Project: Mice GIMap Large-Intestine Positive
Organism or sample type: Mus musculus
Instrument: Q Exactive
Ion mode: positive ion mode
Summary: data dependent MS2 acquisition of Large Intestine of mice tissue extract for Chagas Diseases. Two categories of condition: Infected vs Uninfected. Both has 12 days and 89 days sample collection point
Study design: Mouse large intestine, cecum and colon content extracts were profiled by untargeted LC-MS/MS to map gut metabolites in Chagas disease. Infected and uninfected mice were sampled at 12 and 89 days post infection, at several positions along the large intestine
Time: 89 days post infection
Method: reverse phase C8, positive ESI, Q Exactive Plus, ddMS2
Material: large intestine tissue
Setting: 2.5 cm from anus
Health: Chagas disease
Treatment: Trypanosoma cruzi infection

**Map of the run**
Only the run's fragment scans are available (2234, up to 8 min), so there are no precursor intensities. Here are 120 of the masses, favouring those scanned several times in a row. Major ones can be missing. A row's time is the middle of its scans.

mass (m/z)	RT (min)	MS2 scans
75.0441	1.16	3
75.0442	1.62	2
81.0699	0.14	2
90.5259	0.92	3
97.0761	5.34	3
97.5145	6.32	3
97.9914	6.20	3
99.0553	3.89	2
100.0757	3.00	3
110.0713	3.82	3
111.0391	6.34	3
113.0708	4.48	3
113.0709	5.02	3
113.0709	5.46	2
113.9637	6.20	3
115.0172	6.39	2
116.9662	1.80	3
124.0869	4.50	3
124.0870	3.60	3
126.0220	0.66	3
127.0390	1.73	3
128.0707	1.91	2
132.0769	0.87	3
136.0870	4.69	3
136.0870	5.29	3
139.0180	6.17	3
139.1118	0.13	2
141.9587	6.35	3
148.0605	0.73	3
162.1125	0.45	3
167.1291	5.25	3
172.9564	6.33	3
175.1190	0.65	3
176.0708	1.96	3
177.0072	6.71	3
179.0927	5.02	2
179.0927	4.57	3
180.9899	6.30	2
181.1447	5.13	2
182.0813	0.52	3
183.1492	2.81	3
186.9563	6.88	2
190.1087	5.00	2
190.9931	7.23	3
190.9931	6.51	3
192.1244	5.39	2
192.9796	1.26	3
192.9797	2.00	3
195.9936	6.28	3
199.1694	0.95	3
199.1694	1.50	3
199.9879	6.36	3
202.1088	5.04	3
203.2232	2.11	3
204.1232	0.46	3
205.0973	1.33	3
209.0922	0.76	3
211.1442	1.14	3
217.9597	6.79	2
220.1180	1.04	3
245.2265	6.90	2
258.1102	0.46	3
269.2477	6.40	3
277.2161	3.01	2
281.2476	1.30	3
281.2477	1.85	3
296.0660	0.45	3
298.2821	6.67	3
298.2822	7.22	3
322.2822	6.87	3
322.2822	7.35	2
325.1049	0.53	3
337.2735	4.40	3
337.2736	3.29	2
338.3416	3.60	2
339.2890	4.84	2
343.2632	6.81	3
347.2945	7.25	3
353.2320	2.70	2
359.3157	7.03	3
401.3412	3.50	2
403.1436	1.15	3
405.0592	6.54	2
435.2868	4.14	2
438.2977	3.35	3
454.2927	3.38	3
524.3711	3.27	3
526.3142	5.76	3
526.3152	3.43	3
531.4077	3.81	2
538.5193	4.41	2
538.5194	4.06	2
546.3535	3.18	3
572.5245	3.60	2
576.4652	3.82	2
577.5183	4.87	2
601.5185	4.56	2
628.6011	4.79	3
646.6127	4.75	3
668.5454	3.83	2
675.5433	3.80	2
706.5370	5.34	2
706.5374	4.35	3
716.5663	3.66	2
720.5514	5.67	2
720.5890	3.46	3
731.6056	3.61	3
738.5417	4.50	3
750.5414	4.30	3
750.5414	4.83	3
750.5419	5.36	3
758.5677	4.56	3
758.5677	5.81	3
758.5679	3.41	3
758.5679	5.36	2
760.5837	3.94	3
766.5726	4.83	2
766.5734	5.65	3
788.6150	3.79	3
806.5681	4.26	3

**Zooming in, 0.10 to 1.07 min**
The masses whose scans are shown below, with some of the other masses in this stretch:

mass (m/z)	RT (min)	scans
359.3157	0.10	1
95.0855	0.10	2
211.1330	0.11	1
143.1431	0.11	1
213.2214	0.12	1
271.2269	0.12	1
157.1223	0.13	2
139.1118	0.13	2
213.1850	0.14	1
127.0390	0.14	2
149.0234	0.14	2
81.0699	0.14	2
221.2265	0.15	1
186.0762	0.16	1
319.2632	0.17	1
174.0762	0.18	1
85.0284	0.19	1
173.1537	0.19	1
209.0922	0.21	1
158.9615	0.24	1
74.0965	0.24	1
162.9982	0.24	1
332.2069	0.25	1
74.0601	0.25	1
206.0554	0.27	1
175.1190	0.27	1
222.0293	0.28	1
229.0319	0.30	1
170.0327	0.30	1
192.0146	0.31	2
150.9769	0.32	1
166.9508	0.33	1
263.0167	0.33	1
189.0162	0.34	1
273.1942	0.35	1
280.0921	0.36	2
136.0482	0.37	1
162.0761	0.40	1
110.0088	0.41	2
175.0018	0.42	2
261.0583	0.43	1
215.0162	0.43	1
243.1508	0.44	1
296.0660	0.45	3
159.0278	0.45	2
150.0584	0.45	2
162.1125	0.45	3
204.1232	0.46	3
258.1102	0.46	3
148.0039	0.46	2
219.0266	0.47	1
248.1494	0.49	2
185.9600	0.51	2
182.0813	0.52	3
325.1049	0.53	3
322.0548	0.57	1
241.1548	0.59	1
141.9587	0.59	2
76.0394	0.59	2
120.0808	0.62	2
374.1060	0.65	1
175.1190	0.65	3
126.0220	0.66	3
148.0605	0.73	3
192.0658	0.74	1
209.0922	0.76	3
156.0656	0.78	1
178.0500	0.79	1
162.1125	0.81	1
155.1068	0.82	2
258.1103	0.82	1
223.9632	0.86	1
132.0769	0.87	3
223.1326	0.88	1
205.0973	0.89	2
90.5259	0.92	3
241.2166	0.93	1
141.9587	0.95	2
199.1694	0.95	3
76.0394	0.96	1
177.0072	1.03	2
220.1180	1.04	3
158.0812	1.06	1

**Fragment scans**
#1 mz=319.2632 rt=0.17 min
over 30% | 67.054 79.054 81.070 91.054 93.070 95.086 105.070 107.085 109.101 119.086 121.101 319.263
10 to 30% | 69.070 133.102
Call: Tentatively the lipid FA 20:3;O methyl ester (C21H36O3, [M+H-H2O]+). (p = 0.73).
Peak formulas, by exact mass:
319.263: C21H35O2+ (precursor)
133.102: C10H13+
121.101: C9H13+
119.086: C9H11+
109.101: C8H13+
107.085: C8H11+
105.070: C8H9+
95.086: C7H11+
93.070: C7H9+
91.054: C7H7+
81.070: C6H9+
79.054: C6H7+
69.070: C5H9+
67.054: C5H7+

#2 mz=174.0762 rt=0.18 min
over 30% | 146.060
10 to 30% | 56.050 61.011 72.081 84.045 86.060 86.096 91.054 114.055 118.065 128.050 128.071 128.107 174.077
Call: Ion formula C7H12NO4+; adduct and structure open.

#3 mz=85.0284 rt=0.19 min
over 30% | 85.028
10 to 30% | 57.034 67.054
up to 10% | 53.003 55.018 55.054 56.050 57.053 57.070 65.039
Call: Likely formula C4H4O2 ([M+H]+, ion C4H5O2+).

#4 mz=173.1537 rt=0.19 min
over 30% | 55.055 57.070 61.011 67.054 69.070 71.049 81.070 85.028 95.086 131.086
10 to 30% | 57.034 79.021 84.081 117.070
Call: Fragments with one fitting formula: 71.049 C4H7O+, 69.070 C5H9+, 57.070 C4H9+, 57.034 C3H5O+, 55.055 C4H7+. No confident formula. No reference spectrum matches.

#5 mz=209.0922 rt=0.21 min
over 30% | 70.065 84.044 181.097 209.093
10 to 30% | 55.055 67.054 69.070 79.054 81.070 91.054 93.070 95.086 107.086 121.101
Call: Best ion formula, uncertain: C10H13N2O3+. (p = 0.71).
Chance of each structure:
Cyclo(Pro-Glu), O=C(O)CCC1NC(=O)C2CCCN2C1=O as [M+H-H2O]+: 0.39
1,7-diazatricyclo[7.3.0.03,7]dodecane-2,6,8-trione, O=C1C2CCC(=O)N2C(=O)C2CCCN12 as [M+H]+: 0.07
PyroGlu-Pro, O=C1CCC(C(=O)N2CCCC2C(=O)O)N1 as [M+H-H2O]+: 0.04
none of these: 0.50
Peak formulas, by exact mass:
209.093: C10H13N2O3+ (precursor)
181.097: C9H13N2O2+ (loss of CO)
121.101: C9H13+ (loss of CN2O3)
107.086: C8H11+
95.086: C7H11+
93.070: C7H9+
91.054: C7H7+
84.044: C4H6NO+
81.070: C6H9+
79.054: C6H7+
70.065: C4H8N+
69.070: C5H9+
67.054: C5H7+
55.055: C4H7+

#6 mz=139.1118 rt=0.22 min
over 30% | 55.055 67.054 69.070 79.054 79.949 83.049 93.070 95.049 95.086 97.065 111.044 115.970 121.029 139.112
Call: Neutral losses: C3H6 to 97.065, C2H6O to 93.070, C4H8 to 83.049. Fragments with one fitting formula: 97.065 C6H9O+, 95.086 C7H11+, 95.049 C6H7O+, 93.070 C7H9+, 83.049 C5H7O+, 79.054 C6H7+, 69.070 C5H9+, 67.054 C5H7+, 55.055 C4H7+. No confident formula. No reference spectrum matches.

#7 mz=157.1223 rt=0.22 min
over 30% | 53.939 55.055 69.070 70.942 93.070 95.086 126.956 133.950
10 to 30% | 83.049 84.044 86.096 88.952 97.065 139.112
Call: Neutral losses: H2O to 139.112. Fragments with one fitting formula: 139.112 C9H15O+, 97.065 C6H9O+, 95.086 C7H11+, 86.096 C5H12N+, 84.044 C4H6NO+, 83.049 C5H7O+, 69.070 C5H9+, 55.055 C4H7+. Often a marker: 86.096 (leucine or isoleucine immonium), 84.044 (glutamate or glutamine fragment); isomers are possible. No confident formula. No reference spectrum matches.

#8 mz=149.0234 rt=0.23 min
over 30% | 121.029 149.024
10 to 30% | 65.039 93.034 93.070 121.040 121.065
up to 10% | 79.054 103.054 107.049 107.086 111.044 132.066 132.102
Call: Ion formula C8H5O3+; adduct and structure open.

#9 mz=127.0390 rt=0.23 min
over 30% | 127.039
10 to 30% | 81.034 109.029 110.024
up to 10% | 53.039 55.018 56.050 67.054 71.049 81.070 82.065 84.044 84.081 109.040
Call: Neutral losses: H2O to 109.029, CH2O2 to 81.034, C2H2O3 to 53.039. Fragments with one fitting formula: 109.029 C6H5O2+, 81.034 C5H5O+, 71.049 C4H7O+, 67.054 C5H7+, 55.018 C3H3O+, 53.039 C4H5+. No confident formula. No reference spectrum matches.

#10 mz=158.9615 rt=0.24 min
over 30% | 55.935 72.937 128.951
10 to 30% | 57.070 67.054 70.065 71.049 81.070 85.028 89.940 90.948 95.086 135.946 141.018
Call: Reads as salt cluster ion. (p = 0.97)

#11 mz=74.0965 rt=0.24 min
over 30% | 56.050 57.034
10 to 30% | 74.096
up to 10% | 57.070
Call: Best ion formula, uncertain: C4H12N+.

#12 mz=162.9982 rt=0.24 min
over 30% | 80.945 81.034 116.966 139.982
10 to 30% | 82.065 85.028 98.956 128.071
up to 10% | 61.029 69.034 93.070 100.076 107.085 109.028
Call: Reads as inorganic or metal-containing ion. A better scan would help confirm this. (p = 0.78)

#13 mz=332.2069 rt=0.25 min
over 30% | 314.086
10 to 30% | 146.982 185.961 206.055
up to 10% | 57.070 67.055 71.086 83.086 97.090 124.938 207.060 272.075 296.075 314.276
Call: Fragments with one fitting formula: 83.086 C6H11+, 71.086 C5H11+, 67.055 C5H7+, 57.070 C4H9+. No confident formula. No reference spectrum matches.

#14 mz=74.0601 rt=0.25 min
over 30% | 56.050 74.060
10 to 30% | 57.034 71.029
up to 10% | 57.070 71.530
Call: Likely formula C3H7NO ([M+H]+, ion C3H8NO+). (p = 0.97).
Chance of each structure for C3H7NO [M+H]+:
Aminoacetone, CC(=O)CN: 0.25
Propanamide, CCC(N)=O: 0.04
3-Aminopropanal, NCCC=O: 0.03
none of these: 0.68
Peak formulas, by exact mass:
74.060: C3H8NO+ (precursor)
57.034: C3H5O+ (loss of NH3)
56.050: C3H6N+ (loss of H2O)

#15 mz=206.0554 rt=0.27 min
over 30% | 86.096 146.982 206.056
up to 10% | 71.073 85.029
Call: [M+Na]+ of C5H14NO4P, probably Phosphocholine, C[N+](C)(C)CCOP(=O)([O-])O. (p = 0.90).
Chance of each structure for C5H14NO4P [M+Na]+:
Phosphocholine, C[N+](C)(C)CCOP(=O)([O-])O: 0.90
none of these: 0.10
Peak formulas, by exact mass:
206.056: C5H14NNaO4P+ (precursor)
146.982: C2H5NaO4P+ (loss of C3H9N)
86.096: C5H12N+

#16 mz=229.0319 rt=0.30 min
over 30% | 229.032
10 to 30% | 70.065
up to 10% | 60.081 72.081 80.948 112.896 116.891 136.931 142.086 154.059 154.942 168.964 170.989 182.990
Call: Neutral losses: C2H6O to 182.990. No confident formula. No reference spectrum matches.

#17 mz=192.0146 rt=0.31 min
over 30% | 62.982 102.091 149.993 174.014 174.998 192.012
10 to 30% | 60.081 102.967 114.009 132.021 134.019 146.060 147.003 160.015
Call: No confident formula. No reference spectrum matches.

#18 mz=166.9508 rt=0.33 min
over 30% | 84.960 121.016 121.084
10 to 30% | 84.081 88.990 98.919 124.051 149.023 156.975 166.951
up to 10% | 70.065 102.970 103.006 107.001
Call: No confident formula. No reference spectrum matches.

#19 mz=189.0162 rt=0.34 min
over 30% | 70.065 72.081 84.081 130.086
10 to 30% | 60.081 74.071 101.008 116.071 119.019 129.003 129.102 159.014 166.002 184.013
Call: No confident formula. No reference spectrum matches.

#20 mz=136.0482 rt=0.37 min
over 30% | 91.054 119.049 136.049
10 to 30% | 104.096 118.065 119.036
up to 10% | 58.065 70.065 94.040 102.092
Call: Ion formula C4H7N3NaO+; adduct and structure open. Another ion of the same compound would help confirm this.

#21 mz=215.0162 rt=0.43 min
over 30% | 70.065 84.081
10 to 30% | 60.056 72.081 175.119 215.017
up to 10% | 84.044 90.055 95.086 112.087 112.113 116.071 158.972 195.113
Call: No confident formula. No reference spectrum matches.

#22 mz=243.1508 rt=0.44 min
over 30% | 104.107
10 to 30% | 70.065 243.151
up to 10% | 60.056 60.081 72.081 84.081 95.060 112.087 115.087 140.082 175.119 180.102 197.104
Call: Fragments with one fitting formula: 104.107 C5H14NO+, 70.065 C4H8N+. Often a marker: 104.107 (choline), 70.065 (proline immonium); isomers are possible. No confident formula. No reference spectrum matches.

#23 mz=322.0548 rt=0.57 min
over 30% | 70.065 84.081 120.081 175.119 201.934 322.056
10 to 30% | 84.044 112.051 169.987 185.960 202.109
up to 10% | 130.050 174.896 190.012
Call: Neutral losses: C5H8O4 to 190.012. Fragments with one fitting formula: 130.050 C5H8NO3+, 120.081 C8H10N+, 112.051 C4H6N3O+, 84.081 C5H10N+, 84.044 C4H6NO+, 70.065 C4H8N+. Often a marker: 120.081 (phenylalanine immonium), 84.081 (lysine or pipecolate immonium), 84.044 (glutamate or glutamine fragment); isomers are possible. No confident formula. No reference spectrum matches.

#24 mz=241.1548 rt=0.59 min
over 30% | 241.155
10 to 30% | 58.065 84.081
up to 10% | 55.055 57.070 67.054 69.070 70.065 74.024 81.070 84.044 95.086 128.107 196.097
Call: Best ion formula, uncertain: C12H21N2O3+. (p = 0.84).
Chance of each structure for C12H20N2O3 [M+H]+:
Tetrabarbital, CCCC(CC)C1(CC)C(=O)NC(=O)NC1=O: 0.27
none of these: 0.73
Peak formulas, by exact mass:
241.155: C12H21N2O3+ (precursor)
196.097: C10H14NO3+ (loss of C2H7N)
128.107: C7H14NO+
95.086: C7H11+
84.081: C5H10N+
84.044: C4H6NO+
81.070: C6H9+
74.024: C2H4NO2+
70.065: C4H8N+
69.070: C5H9+
67.054: C5H7+
58.065: C3H8N+
57.070: C4H9+
55.055: C4H7+

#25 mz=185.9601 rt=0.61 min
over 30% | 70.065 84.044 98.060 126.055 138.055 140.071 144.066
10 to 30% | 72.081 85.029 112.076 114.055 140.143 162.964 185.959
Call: No confident formula. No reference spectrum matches.

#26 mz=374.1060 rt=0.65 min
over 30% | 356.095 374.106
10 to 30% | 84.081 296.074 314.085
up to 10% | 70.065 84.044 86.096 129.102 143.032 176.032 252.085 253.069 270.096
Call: Likely formula C13H21NO10 ([M+Na]+, ion C13H21NNaO10+). (p = 0.96).
Chance of each structure for C13H21NO10 [M+Na]+:
N-Acetyl-9-O-acetylneuraminic acid, CC(=O)NC1C(O)CC(O)(C(=O)O)OC1C(O)C(O)COC(C)=O: 0.21
CC(=O)NC1C(OC(C)=O)CC(O)(C(=O)O)OC1C(O)C(O)CO: 0.18
7-O-Acetyl-N-acetylneuraminic acid, CC(=O)NC1C(O)CC(O)(C(=O)O)OC1C(OC(C)=O)C(O)CO: 0.11
CC(=O)N(C(C)=O)C1C(O)CC(O)(C(=O)O)OC1C(O)C(O)CO: 0.04
none of these: 0.46
Peak formulas, by exact mass:
374.106: C13H21NNaO10+ (precursor)
356.095: C13H19NNaO9+ (loss of H2O)
314.085: C11H17NNaO8+ (loss of C2H4O2)
296.074: C11H15NNaO7+ (loss of C2H6O3)
253.069: C10H14NaO6+
252.085: C10H15NNaO5+
86.096: C5H12N+
84.081: C5H10N+
70.065: C4H8N+

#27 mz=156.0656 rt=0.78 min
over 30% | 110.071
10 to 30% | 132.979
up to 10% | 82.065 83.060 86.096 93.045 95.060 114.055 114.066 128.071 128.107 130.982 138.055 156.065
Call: Best ion formula, uncertain: C7H10NO3+. Another ion of the same compound would help confirm this.

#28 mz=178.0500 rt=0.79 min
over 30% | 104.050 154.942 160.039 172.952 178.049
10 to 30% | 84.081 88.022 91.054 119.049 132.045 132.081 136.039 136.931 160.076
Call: Ion formula C9H8NO3+; adduct and structure open.

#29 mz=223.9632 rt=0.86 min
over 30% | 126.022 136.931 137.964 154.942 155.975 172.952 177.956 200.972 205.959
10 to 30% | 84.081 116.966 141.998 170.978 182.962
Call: Reads as inorganic or metal-containing ion. (p = 0.80)

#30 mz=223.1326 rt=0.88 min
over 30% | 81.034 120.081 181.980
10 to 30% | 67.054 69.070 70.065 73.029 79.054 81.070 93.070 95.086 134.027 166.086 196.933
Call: Fragments with one fitting formula: 95.086 C7H11+, 93.070 C7H9+, 81.070 C6H9+, 81.034 C5H5O+, 79.054 C6H7+, 73.029 C3H5O2+, 70.065 C4H8N+, 69.070 C5H9+, 67.054 C5H7+. Often a marker: 70.065 (proline immonium); isomers are possible. No confident formula. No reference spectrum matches.

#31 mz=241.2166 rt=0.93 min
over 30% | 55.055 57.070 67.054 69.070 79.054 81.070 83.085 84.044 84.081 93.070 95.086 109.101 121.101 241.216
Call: Fragments with one fitting formula: 109.101 C8H13+, 95.086 C7H11+, 83.085 C6H11+, 81.070 C6H9+, 69.070 C5H9+, 67.054 C5H7+, 57.070 C4H9+, 55.055 C4H7+. No confident formula. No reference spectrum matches.

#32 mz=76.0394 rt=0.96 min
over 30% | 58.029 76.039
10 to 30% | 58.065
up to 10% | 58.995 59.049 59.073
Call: Likely formula C2H5NO2 ([M+H]+, ion C2H6NO2+). (p = 0.99).
Chance of each structure for C2H5NO2 [M+H]+:
Glycine, NCC(=O)O: 0.43
2-hydroxyacetamide, NC(=O)CO: 0.03
none of these: 0.54
Peak formulas, by exact mass:
76.039: C2H6NO2+ (precursor)
58.029: C2H4NO+ (loss of H2O)

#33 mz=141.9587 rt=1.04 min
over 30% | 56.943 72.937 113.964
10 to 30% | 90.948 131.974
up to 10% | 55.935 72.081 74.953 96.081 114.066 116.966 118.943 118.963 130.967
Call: Reads as inorganic or metal-containing ion. (p = 0.80)

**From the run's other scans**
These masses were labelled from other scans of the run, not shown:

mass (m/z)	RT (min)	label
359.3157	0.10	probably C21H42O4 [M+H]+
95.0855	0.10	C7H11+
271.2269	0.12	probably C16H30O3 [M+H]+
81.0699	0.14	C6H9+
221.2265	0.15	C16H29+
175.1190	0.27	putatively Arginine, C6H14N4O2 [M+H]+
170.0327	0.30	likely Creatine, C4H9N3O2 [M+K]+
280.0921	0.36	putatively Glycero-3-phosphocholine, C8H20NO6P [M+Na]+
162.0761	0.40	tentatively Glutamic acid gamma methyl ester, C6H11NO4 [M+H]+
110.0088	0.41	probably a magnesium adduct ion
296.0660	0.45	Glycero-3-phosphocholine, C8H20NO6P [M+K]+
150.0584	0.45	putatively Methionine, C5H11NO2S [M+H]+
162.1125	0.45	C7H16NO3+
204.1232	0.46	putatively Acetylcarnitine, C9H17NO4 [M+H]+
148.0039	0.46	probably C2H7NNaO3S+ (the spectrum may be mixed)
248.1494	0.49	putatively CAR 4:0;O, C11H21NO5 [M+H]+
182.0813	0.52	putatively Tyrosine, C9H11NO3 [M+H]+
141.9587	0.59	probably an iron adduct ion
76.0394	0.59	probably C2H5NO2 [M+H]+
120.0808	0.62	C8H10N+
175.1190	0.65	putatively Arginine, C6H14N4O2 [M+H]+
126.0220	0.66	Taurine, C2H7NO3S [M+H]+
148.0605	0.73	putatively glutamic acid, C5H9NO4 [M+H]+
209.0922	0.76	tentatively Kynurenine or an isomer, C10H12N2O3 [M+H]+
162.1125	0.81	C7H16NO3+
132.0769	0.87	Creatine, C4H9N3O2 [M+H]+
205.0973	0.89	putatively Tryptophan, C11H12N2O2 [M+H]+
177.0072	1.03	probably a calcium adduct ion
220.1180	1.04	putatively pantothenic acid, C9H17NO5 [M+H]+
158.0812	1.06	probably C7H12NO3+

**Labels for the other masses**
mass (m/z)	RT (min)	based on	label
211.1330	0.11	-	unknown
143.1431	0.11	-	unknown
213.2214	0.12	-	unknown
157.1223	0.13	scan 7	unknown
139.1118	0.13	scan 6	unknown
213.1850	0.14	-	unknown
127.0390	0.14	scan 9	unknown
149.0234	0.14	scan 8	probably C8H5O3+
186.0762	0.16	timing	probably [2M+NH4]+ of the molecule that gives 85.0284 (C4H4O2)
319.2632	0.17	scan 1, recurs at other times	tentatively FA 20:3;O methyl ester, C21H36O3 [M+H-H2O]+ (perhaps background, or a peak's tail)
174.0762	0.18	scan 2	probably C7H12NO4+
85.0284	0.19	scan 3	probably C4H4O2 [M+H]+
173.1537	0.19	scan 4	unknown
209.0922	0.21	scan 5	tentatively C10H13N2O3+
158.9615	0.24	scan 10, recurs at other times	probably a salt cluster ion (perhaps background, or a peak's tail)
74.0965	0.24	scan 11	tentatively C4H12N+
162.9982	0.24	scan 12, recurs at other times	probably an inorganic or metal-containing ion (perhaps background, or a peak's tail)
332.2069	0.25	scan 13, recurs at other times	unknown (perhaps background, or a peak's tail)
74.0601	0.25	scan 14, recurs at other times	probably C3H7NO [M+H]+ (perhaps background, or a peak's tail)
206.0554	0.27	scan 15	likely Phosphocholine, C5H14NO4P [M+Na]+
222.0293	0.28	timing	probably [M+K]+ of the molecule that gives 206.0554 (likely Phosphocholine)
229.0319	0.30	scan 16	unknown
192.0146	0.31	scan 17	unknown
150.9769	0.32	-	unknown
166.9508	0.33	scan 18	unknown
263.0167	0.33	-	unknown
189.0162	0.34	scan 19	unknown
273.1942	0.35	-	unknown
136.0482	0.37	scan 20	probably C4H7N3NaO+
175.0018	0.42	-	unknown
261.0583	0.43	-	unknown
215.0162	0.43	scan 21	unknown
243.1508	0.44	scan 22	unknown
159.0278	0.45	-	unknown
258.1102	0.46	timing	probably [M+H]+ of the molecule that gives 296.0660 (Glycero-3-phosphocholine)
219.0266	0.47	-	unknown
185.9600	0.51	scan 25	unknown
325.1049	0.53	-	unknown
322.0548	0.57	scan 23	unknown
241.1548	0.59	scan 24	tentatively C12H21N2O3+
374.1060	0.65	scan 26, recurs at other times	probably C13H21NO10 [M+Na]+ (perhaps background, or a peak's tail)
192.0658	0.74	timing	probably [M+H-NH3]+ of the molecule that gives 209.0922 (tentatively Kynurenine or an isomer)
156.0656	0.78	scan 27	tentatively C7H10NO3+
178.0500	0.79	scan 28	probably C9H8NO3+
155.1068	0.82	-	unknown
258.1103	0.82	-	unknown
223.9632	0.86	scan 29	probably an inorganic or metal-containing ion
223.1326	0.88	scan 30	unknown
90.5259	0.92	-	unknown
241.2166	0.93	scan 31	unknown
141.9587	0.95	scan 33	probably an inorganic or metal-containing ion
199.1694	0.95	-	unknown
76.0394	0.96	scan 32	probably C2H5NO2 [M+H]+

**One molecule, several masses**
- At 0.19 min, 2 masses probably come from one molecule, C4H4O2: 85.0284 [M+H]+ and 186.0762 [2M+NH4]+.
- At 0.27 min, 2 masses probably come from one molecule, likely Phosphocholine (C5H14NO4P): 206.0554 [M+Na]+ and 222.0293 [M+K]+.
- At 0.45 min, 2 masses probably come from one molecule, Glycero-3-phosphocholine (C8H20NO6P): 296.0660 [M+K]+ and 258.1102 [M+H]+.
- At 0.76 min, 2 masses probably come from one molecule, tentatively Kynurenine or an isomer (C10H12N2O3): 209.0922 [M+H]+ and 192.0658 [M+H-NH3]+.